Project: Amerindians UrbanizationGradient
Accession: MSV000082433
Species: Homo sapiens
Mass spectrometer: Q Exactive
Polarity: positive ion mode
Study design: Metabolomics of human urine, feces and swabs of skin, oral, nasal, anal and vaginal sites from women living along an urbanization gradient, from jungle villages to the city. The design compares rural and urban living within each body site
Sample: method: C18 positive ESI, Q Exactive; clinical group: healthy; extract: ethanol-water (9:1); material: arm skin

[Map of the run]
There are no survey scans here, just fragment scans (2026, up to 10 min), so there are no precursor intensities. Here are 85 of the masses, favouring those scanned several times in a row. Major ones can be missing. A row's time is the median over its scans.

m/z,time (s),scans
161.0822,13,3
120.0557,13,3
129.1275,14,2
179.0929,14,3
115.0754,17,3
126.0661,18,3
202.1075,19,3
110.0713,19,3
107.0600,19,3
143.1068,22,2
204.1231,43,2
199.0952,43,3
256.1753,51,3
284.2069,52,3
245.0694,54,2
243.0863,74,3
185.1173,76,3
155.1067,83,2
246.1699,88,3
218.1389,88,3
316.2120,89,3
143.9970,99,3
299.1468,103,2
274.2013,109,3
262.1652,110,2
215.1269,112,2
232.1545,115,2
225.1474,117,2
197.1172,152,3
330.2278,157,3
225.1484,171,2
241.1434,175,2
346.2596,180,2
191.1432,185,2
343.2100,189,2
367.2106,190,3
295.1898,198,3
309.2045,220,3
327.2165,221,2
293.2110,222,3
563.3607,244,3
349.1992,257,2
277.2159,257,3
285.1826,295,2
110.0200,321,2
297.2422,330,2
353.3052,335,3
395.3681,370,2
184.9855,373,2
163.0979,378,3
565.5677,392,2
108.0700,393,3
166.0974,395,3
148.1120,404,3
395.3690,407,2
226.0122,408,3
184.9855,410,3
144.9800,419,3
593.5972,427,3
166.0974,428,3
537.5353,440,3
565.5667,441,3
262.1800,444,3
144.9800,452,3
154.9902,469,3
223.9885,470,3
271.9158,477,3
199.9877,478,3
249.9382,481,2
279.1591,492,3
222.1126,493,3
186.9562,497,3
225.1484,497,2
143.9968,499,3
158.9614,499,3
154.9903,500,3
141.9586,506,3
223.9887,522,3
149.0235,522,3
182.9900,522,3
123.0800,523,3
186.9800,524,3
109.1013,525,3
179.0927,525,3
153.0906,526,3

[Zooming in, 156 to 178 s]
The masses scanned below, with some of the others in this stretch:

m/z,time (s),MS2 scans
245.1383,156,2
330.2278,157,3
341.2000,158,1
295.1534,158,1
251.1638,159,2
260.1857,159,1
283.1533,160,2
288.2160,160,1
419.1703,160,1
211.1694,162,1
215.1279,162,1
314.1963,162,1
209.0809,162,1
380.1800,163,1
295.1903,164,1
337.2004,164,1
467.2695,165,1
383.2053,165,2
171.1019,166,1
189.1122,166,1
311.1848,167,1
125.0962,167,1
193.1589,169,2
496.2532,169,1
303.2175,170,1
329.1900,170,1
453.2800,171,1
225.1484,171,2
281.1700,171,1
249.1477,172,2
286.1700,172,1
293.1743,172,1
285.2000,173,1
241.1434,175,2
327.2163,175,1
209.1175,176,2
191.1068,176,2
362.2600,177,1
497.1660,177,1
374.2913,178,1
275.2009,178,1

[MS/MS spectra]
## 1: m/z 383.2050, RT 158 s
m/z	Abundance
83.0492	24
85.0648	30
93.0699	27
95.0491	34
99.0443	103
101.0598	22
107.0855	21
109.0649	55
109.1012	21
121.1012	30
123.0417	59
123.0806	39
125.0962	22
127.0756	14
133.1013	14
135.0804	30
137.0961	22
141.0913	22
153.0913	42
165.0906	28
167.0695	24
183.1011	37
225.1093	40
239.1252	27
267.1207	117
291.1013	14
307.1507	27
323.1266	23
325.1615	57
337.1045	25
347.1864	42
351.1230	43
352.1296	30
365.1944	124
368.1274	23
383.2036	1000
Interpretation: Ion C18H32NaO7+, likely [M+Na]+ of C18H32O7; structure open.
Assigned peaks:
m/z 383.2036 C18H32NaO7+ (precursor)
m/z 365.1944 C18H30NaO6+ (H2O lost)
m/z 325.1615 C15H26NaO6+ (C3H6O lost)
m/z 307.1507 C15H24NaO5+ (C3H8O2 lost)
m/z 267.1207 C12H20NaO5+
m/z 239.1252 C11H20NaO4+
m/z 225.1093 C10H18NaO4+
m/z 183.1011 C10H15O3+
m/z 167.0695 C9H11O3+
m/z 165.0906 C10H13O2+
m/z 153.0913 C9H13O2+
m/z 141.0913 C8H13O2+
m/z 137.0961 C9H13O+
m/z 135.0804 C9H11O+
m/z 127.0756 C7H11O2+
m/z 123.0417 C5H8NaO2+
m/z 109.1012 C8H13+
m/z 109.0649 C7H9O+
m/z 107.0855 C8H11+
m/z 101.0598 C5H9O2+
m/z 99.0443 C5H7O2+
m/z 95.0491 C6H7O+
m/z 93.0699 C7H9+
m/z 85.0648 C5H9O+
m/z 83.0492 C5H7O+

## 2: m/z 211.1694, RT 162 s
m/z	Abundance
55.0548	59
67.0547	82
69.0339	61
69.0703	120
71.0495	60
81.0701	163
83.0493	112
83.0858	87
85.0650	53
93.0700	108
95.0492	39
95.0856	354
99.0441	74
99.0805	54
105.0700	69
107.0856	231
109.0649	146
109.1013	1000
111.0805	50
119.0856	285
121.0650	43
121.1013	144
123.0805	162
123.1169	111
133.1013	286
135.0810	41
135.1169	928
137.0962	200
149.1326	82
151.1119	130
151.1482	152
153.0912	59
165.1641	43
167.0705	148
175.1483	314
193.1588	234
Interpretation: Ion C13H23O2+, likely [M+H]+ of C13H22O2; structure open.
Assigned peaks:
m/z 193.1588 C13H21O+ (H2O lost)
m/z 175.1483 C13H19+ (2 H2O lost)
m/z 165.1641 C12H21+ (CH2O2 lost)
m/z 153.0912 C9H13O2+ (C4H10 lost)
m/z 151.1482 C11H19+ (C2H4O2 lost)
m/z 151.1119 C10H15O+ (C3H8O lost)
m/z 149.1326 C11H17+ (C2H6O2 lost)
m/z 137.0962 C9H13O+ (C4H10O lost)
m/z 135.1169 C10H15+ (C3H8O2 lost)
m/z 123.1169 C9H15+ (C4H8O2 lost)
m/z 111.0805 C7H11O+
m/z 109.1013 C8H13+
m/z 109.0649 C7H9O+
m/z 107.0856 C8H11+
m/z 105.0700 C8H9+
m/z 99.0805 C6H11O+
m/z 99.0441 C5H7O2+
m/z 95.0856 C7H11+
m/z 93.0700 C7H9+
m/z 85.0650 C5H9O+
m/z 83.0858 C6H11+
m/z 83.0493 C5H7O+
m/z 81.0701 C6H9+
m/z 71.0495 C4H7O+
m/z 69.0703 C5H9+
m/z 69.0339 C4H5O+
m/z 67.0547 C5H7+
m/z 55.0548 C4H7+

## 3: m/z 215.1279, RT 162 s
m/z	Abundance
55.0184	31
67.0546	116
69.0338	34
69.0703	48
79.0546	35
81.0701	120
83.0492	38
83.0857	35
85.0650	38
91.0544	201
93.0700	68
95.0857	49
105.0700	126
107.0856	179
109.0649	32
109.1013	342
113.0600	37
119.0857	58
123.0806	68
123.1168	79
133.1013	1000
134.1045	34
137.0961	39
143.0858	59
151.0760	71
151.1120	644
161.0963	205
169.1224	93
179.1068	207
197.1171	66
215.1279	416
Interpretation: A weak lead: FA 11:2;O2, C11H18O4, [M+H]+.
Assigned peaks:
m/z 215.1279 C11H19O4+ (precursor)
m/z 197.1171 C11H17O3+ (H2O lost)
m/z 179.1068 C11H15O2+ (2 H2O lost)
m/z 169.1224 C10H17O2+ (CH2O2 lost)
m/z 161.0963 C11H13O+ (3 H2O lost)
m/z 151.1120 C10H15O+ (CH2O2 + H2O lost)
m/z 151.0760 C9H11O2+
m/z 143.0858 C11H11+
m/z 123.1168 C9H15+ (C2H4O4 lost)
m/z 119.0857 C9H11+
m/z 109.1013 C8H13+
m/z 107.0856 C8H11+
m/z 105.0700 C8H9+
m/z 95.0857 C7H11+
m/z 93.0700 C7H9+
m/z 91.0544 C7H7+
m/z 81.0701 C6H9+
m/z 69.0703 C5H9+
m/z 67.0546 C5H7+

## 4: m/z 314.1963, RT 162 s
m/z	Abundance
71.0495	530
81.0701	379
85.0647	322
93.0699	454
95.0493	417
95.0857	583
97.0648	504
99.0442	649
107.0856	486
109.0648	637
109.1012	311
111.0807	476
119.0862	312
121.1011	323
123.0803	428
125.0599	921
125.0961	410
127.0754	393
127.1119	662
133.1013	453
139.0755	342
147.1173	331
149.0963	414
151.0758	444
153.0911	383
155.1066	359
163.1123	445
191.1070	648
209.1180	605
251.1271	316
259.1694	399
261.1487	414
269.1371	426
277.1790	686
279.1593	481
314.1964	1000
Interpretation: Ion C16H28NO5+, likely [M+NH4]+ of C16H24O5; structure open.
Assigned peaks:
m/z 314.1964 C16H28NO5+ (precursor)
m/z 279.1593 C16H23O4+ (H2O + NH3 lost)
m/z 269.1371 C14H21O5+ (C2H7N lost)
m/z 261.1487 C16H21O3+ (2 H2O + NH3 lost)
m/z 251.1271 C14H19O4+
m/z 209.1180 C12H17O3+
m/z 163.1123 C11H15O+
m/z 155.1066 C9H15O2+
m/z 153.0911 C9H13O2+
m/z 151.0758 C9H11O2+
m/z 149.0963 C10H13O+
m/z 147.1173 C11H15+
m/z 139.0755 C8H11O2+
m/z 127.1119 C8H15O+
m/z 127.0754 C7H11O2+
m/z 125.0599 C7H9O2+
m/z 119.0862 C9H11+
m/z 111.0807 C7H11O+
m/z 109.1012 C8H13+
m/z 109.0648 C7H9O+
m/z 107.0856 C8H11+
m/z 99.0442 C5H7O2+
m/z 97.0648 C6H9O+
m/z 95.0857 C7H11+
m/z 95.0493 C6H7O+
m/z 93.0699 C7H9+
m/z 85.0647 C5H9O+
m/z 81.0701 C6H9+
m/z 71.0495 C4H7O+

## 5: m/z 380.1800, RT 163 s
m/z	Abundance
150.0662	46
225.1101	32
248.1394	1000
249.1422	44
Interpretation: Likely CCCCCC(=O)Cc1cnc2ccn(C3OC(CO)C(O)C3O)c(=O)n12 (C18H25N3O6, [M+H]+).
Assigned peaks:
m/z 248.1394 C13H18N3O2+ from *n1ccc2ncc(CC(=O)CCCCC)n2c1=O
m/z 150.0662 C7H8N3O+
Candidates for C18H25N3O6 [M+H]+, with the chance of each:
CCCCCC(=O)Cc1cnc2ccn(C3OC(CO)C(O)C3O)c(=O)n12 (0.74)
none of these (0.26)

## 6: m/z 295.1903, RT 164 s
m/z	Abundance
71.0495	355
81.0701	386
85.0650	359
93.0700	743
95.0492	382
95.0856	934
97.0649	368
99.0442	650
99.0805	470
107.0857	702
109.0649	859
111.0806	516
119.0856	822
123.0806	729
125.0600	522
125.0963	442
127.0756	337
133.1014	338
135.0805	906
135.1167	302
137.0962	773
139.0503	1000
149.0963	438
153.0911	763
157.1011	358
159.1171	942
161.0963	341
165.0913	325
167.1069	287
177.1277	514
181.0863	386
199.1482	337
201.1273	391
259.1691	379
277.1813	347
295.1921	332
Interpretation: Ion C17H27O4+, likely [M+H]+ of C17H26O4; structure open.
Assigned peaks:
m/z 295.1921 C17H27O4+ (precursor)
m/z 277.1813 C17H25O3+ (H2O lost)
m/z 259.1691 C17H23O2+ (2 H2O lost)
m/z 201.1273 C14H17O+
m/z 199.1482 C15H19+
m/z 181.0863 C10H13O3+
m/z 177.1277 C12H17O+
m/z 167.1069 C10H15O2+
m/z 165.0913 C10H13O2+
m/z 161.0963 C11H13O+
m/z 159.1171 C12H15+
m/z 157.1011 C12H13+
m/z 153.0911 C9H13O2+
m/z 149.0963 C10H13O+
m/z 137.0962 C9H13O+
m/z 135.1167 C10H15+
m/z 135.0805 C9H11O+
m/z 127.0756 C7H11O2+
m/z 125.0600 C7H9O2+
m/z 119.0856 C9H11+
m/z 111.0806 C7H11O+
m/z 109.0649 C7H9O+
m/z 107.0857 C8H11+
m/z 99.0805 C6H11O+
m/z 99.0442 C5H7O2+
m/z 97.0649 C6H9O+
m/z 95.0856 C7H11+
m/z 95.0492 C6H7O+
m/z 93.0700 C7H9+
m/z 85.0650 C5H9O+
m/z 81.0701 C6H9+
m/z 71.0495 C4H7O+

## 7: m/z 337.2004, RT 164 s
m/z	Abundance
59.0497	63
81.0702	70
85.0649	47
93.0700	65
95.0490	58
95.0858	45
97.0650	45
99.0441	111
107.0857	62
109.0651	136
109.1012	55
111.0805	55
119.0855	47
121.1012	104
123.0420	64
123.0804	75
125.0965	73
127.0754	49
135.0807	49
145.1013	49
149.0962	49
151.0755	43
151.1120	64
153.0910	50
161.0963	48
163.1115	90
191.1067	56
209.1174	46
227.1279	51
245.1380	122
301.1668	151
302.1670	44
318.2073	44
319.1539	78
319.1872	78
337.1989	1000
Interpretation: Ion formula probably C19H29O5+. The call may need more than this one scan.
Assigned peaks:
m/z 337.1989 C19H29O5+ (precursor)
m/z 245.1380 C12H21O5+ (C7H8 lost)
m/z 227.1279 C12H19O4+
m/z 209.1174 C12H17O3+
m/z 191.1067 C12H15O2+
m/z 163.1115 C11H15O+
m/z 161.0963 C11H13O+
m/z 153.0910 C9H13O2+
m/z 151.1120 C10H15O+
m/z 151.0755 C9H11O2+
m/z 149.0962 C10H13O+
m/z 145.1013 C11H13+
m/z 135.0807 C9H11O+
m/z 127.0754 C7H11O2+
m/z 119.0855 C9H11+
m/z 111.0805 C7H11O+
m/z 109.1012 C8H13+
m/z 109.0651 C7H9O+
m/z 107.0857 C8H11+
m/z 99.0441 C5H7O2+
m/z 97.0650 C6H9O+
m/z 95.0858 C7H11+
m/z 95.0490 C6H7O+
m/z 93.0700 C7H9+
m/z 85.0649 C5H9O+
m/z 81.0702 C6H9+
m/z 59.0497 C3H7O+

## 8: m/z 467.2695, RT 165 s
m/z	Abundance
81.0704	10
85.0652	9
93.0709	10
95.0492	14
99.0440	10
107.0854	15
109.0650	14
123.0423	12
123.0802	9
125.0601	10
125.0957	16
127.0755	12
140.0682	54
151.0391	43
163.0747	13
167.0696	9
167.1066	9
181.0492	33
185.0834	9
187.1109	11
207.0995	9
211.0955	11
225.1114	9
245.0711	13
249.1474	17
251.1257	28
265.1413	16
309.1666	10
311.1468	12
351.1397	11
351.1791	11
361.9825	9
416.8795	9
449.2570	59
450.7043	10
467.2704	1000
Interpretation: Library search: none. Formula: undetermined. Low-mass fragments fit 107.0854 C8H11+, 93.0709 C7H9+, 81.0704 C6H9+.

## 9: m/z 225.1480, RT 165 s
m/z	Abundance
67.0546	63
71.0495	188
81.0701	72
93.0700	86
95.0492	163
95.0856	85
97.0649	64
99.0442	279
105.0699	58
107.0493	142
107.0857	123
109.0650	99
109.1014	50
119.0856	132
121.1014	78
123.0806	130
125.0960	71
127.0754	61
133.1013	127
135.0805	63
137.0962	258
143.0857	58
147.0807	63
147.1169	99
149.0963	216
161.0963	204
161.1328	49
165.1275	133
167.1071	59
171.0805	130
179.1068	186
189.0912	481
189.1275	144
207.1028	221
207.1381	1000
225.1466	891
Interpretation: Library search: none. Formula: undetermined. Precursor loses H2O to 207.1381, 2 H2O to 189.1275, C2H6O to 179.1068, C2H4O2 to 165.1275. Low-mass fragments fit 147.1169 C11H15+, 119.0856 C9H11+, 107.0857 C8H11+, 105.0699 C8H9+, 95.0856 C7H11+, 93.0700 C7H9+, 81.0701 C6H9+, 67.0546 C5H7+.

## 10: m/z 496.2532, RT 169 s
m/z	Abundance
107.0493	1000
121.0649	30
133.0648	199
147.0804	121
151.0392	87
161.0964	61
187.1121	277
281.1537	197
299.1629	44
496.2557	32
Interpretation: [M+NH4]+ of C25H34O9; a weak lead is OCC1OC(OC(CCc2ccc(O)cc2)CC(O)CCc2ccc(O)cc2)C(O)C(O)C1O or something close to it.
Assigned peaks:
m/z 496.2557 C25H38NO9+ (precursor)
m/z 299.1629 C19H23O3+
m/z 187.1121 C13H15O+
m/z 161.0964 C11H13O+
m/z 151.0392 C8H7O3+
m/z 147.0804 C10H11O+
m/z 133.0648 C9H9O+
m/z 107.0493 C7H7O+

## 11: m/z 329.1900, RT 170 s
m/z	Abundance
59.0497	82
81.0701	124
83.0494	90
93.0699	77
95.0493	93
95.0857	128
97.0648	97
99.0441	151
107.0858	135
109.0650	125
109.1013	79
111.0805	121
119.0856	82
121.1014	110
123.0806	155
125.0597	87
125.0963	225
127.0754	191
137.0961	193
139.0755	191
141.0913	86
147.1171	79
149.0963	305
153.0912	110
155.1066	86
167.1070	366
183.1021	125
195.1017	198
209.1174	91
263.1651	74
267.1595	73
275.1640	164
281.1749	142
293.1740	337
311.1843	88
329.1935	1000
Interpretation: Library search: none. Formula: undetermined. Low-mass fragments fit 147.1171 C11H15+, 119.0856 C9H11+, 109.1013 C8H13+, 107.0858 C8H11+, 95.0857 C7H11+, 93.0699 C7H9+, 81.0701 C6H9+, 59.0497 C3H7O+.

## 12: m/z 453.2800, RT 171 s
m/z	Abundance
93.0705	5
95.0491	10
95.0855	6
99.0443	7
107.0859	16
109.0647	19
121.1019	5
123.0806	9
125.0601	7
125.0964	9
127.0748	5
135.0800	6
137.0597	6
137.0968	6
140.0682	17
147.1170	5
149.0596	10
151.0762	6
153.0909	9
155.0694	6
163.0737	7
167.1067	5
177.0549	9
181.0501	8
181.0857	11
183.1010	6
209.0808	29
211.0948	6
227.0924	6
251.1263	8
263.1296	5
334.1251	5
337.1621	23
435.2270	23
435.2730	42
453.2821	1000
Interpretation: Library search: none. Formula: undetermined. Low-mass fragments fit 147.1170 C11H15+, 137.0968 C9H13O+, 107.0859 C8H11+, 95.0855 C7H11+, 93.0705 C7H9+.

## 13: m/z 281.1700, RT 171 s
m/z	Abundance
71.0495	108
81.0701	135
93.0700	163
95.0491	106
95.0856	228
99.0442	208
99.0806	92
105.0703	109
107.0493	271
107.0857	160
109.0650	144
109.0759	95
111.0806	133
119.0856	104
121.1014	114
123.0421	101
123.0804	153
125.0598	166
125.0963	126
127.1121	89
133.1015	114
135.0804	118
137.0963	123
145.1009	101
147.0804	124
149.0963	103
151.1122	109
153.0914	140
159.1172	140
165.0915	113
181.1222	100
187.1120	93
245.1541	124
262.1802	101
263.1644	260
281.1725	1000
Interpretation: Ion formula probably C14H26NaO4+. This ion alone may not settle the call.
Assigned peaks:
m/z 281.1725 C14H26NaO4+ (precursor)
m/z 181.1222 C11H17O2+
m/z 159.1172 C12H15+
m/z 153.0914 C9H13O2+
m/z 151.1122 C10H15O+
m/z 149.0963 C10H13O+
m/z 147.0804 C10H11O+
m/z 145.1009 C11H13+
m/z 137.0963 C9H13O+
m/z 135.0804 C9H11O+
m/z 127.1121 C8H15O+
m/z 125.0598 C7H9O2+
m/z 123.0421 C5H8NaO2+
m/z 119.0856 C9H11+
m/z 111.0806 C7H11O+
m/z 109.0650 C7H9O+
m/z 107.0857 C8H11+
m/z 107.0493 C7H7O+
m/z 105.0703 C8H9+
m/z 99.0806 C6H11O+
m/z 99.0442 C5H7O2+
m/z 95.0856 C7H11+
m/z 95.0491 C6H7O+
m/z 93.0700 C7H9+
m/z 81.0701 C6H9+
m/z 71.0495 C4H7O+

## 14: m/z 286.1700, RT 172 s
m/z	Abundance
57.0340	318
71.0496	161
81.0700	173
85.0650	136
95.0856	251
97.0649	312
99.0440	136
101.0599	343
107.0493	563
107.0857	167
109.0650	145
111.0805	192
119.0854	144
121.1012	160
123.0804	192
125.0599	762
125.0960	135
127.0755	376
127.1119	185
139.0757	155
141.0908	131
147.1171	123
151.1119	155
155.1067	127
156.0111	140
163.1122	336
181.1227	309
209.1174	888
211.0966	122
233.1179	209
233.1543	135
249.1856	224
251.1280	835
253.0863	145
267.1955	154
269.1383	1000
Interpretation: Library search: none. Formula: undetermined. Low-mass fragments fit 147.1171 C11H15+, 119.0854 C9H11+, 107.0857 C8H11+, 95.0856 C7H11+, 81.0700 C6H9+, 57.0340 C3H5O+.

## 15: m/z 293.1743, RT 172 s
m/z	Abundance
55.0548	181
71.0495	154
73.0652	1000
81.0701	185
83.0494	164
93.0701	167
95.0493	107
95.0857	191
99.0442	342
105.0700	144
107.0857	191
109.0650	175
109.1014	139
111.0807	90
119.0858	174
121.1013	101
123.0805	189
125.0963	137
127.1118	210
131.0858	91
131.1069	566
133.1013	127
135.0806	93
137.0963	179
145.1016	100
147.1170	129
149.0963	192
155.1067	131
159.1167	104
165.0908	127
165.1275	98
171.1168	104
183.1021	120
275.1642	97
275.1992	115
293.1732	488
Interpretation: Ion formula C17H25O4+; adduct and structure open. This scan alone may not settle the call.
Assigned peaks:
m/z 293.1732 C17H25O4+ (precursor)
m/z 275.1642 C17H23O3+ (H2O lost)
m/z 183.1021 C10H15O3+
m/z 171.1168 C13H15+
m/z 165.1275 C11H17O+
m/z 165.0908 C10H13O2+
m/z 159.1167 C12H15+
m/z 155.1067 C9H15O2+
m/z 149.0963 C10H13O+
m/z 147.1170 C11H15+
m/z 145.1016 C11H13+
m/z 137.0963 C9H13O+
m/z 135.0806 C9H11O+
m/z 131.1069 C7H15O2+
m/z 131.0858 C10H11+
m/z 127.1118 C8H15O+
m/z 119.0858 C9H11+
m/z 111.0807 C7H11O+
m/z 109.1014 C8H13+
m/z 109.0650 C7H9O+
m/z 107.0857 C8H11+
m/z 105.0700 C8H9+
m/z 99.0442 C5H7O2+
m/z 95.0857 C7H11+
m/z 95.0493 C6H7O+
m/z 93.0701 C7H9+
m/z 83.0494 C5H7O+
m/z 81.0701 C6H9+
m/z 73.0652 C4H9O+
m/z 71.0495 C4H7O+
m/z 55.0548 C4H7+

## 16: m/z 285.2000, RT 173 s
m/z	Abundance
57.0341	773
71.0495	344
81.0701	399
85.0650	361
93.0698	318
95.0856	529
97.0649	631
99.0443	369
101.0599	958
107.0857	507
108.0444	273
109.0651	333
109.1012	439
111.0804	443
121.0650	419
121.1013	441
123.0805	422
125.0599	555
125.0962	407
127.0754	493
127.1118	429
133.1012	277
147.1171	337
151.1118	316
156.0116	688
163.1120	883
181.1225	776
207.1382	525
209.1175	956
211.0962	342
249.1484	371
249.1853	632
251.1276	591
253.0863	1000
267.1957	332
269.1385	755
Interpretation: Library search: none. Formula: undetermined. Low-mass fragments fit 109.1012 C8H13+, 107.0857 C8H11+, 95.0856 C7H11+, 93.0698 C7H9+, 81.0701 C6H9+, 57.0341 C3H5O+.

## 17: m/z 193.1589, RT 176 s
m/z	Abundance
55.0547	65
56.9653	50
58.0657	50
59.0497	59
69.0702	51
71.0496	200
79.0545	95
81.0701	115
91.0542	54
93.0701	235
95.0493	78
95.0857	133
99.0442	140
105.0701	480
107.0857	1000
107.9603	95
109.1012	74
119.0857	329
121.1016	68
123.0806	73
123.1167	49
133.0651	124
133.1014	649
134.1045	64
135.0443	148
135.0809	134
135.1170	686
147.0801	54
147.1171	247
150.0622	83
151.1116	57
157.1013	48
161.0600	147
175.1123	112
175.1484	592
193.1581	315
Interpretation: Ion C13H21O+, likely [M+H]+ of C13H20O; structure open.
Assigned peaks:
m/z 193.1581 C13H21O+ (precursor)
m/z 175.1484 C13H19+ (H2O lost)
m/z 151.1116 C10H15O+ (C3H6 lost)
m/z 147.1171 C11H15+ (C2H6O lost)
m/z 135.1170 C10H15+ (C3H6O lost)
m/z 135.0809 C9H11O+ (C4H10 lost)
m/z 123.1167 C9H15+ (C4H6O lost)
m/z 119.0857 C9H11+ (C4H10O lost)
m/z 109.1012 C8H13+ (C5H8O lost)
m/z 107.0857 C8H11+ (C5H10O lost)
m/z 105.0701 C8H9+ (C5H12O lost)
m/z 95.0857 C7H11+ (C6H10O lost)
m/z 95.0493 C6H7O+ (C7H14 lost)
m/z 93.0701 C7H9+
m/z 91.0542 C7H7+
m/z 81.0701 C6H9+
m/z 79.0545 C6H7+
m/z 71.0496 C4H7O+
m/z 69.0702 C5H9+
m/z 59.0497 C3H7O+
m/z 55.0547 C4H7+
Candidates for C13H20O [M+H]+, with the chance of each:
Ionone, CC(=O)C=CC1C(C)=CCCC1(C)C (0.09)
1-(3-methyl-6-prop-1-en-2-ylcyclohex-2-en-1-yl)propan-2-one, C=C(C)C1CCC(C)=CC1CC(C)=O (0.05)
pseudoionone, CC(=O)C=CC=C(C)CCC=C(C)C (0.04)
none of these (0.82)

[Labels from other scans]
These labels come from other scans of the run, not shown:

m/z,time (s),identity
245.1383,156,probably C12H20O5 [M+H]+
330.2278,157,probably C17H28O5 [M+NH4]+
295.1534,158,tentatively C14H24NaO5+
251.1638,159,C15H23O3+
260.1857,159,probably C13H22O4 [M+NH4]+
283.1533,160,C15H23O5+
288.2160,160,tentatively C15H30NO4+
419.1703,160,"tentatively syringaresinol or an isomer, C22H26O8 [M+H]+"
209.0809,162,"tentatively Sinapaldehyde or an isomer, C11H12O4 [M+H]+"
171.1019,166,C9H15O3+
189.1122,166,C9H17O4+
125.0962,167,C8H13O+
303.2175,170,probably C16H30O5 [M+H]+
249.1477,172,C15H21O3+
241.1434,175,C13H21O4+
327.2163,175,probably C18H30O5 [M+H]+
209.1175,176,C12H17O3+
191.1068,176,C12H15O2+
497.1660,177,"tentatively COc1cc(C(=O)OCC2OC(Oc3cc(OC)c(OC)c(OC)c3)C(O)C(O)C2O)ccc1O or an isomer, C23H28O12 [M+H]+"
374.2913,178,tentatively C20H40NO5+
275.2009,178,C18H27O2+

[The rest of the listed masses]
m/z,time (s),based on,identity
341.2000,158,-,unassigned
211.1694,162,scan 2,probably C13H22O2 [M+H]+
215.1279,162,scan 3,"tentatively FA 11:2;O2, C11H18O4 [M+H]+"
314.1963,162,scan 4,probably C16H24O5 [M+NH4]+
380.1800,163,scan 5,"likely CCCCCC(=O)Cc1cnc2ccn(C3OC(CO)C(O)C3O)c(=O)n12, C18H25N3O6 [M+H]+"
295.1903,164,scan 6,probably C17H26O4 [M+H]+
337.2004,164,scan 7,tentatively C19H29O5+
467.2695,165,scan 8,unassigned
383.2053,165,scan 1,probably C18H32O7 [M+Na]+
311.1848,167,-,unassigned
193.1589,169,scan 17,probably C13H20O [M+H]+
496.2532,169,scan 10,"tentatively OCC1OC(OC(CCc2ccc(O)cc2)CC(O)CCc2ccc(O)cc2)C(O)C(O)C1O or an isomer, C25H34O9 [M+NH4]+"
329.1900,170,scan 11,unassigned
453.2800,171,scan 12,unassigned
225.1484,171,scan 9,unassigned
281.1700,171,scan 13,tentatively C14H26NaO4+
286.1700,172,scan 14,unassigned
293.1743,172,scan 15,probably C17H25O4+
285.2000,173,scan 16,unassigned
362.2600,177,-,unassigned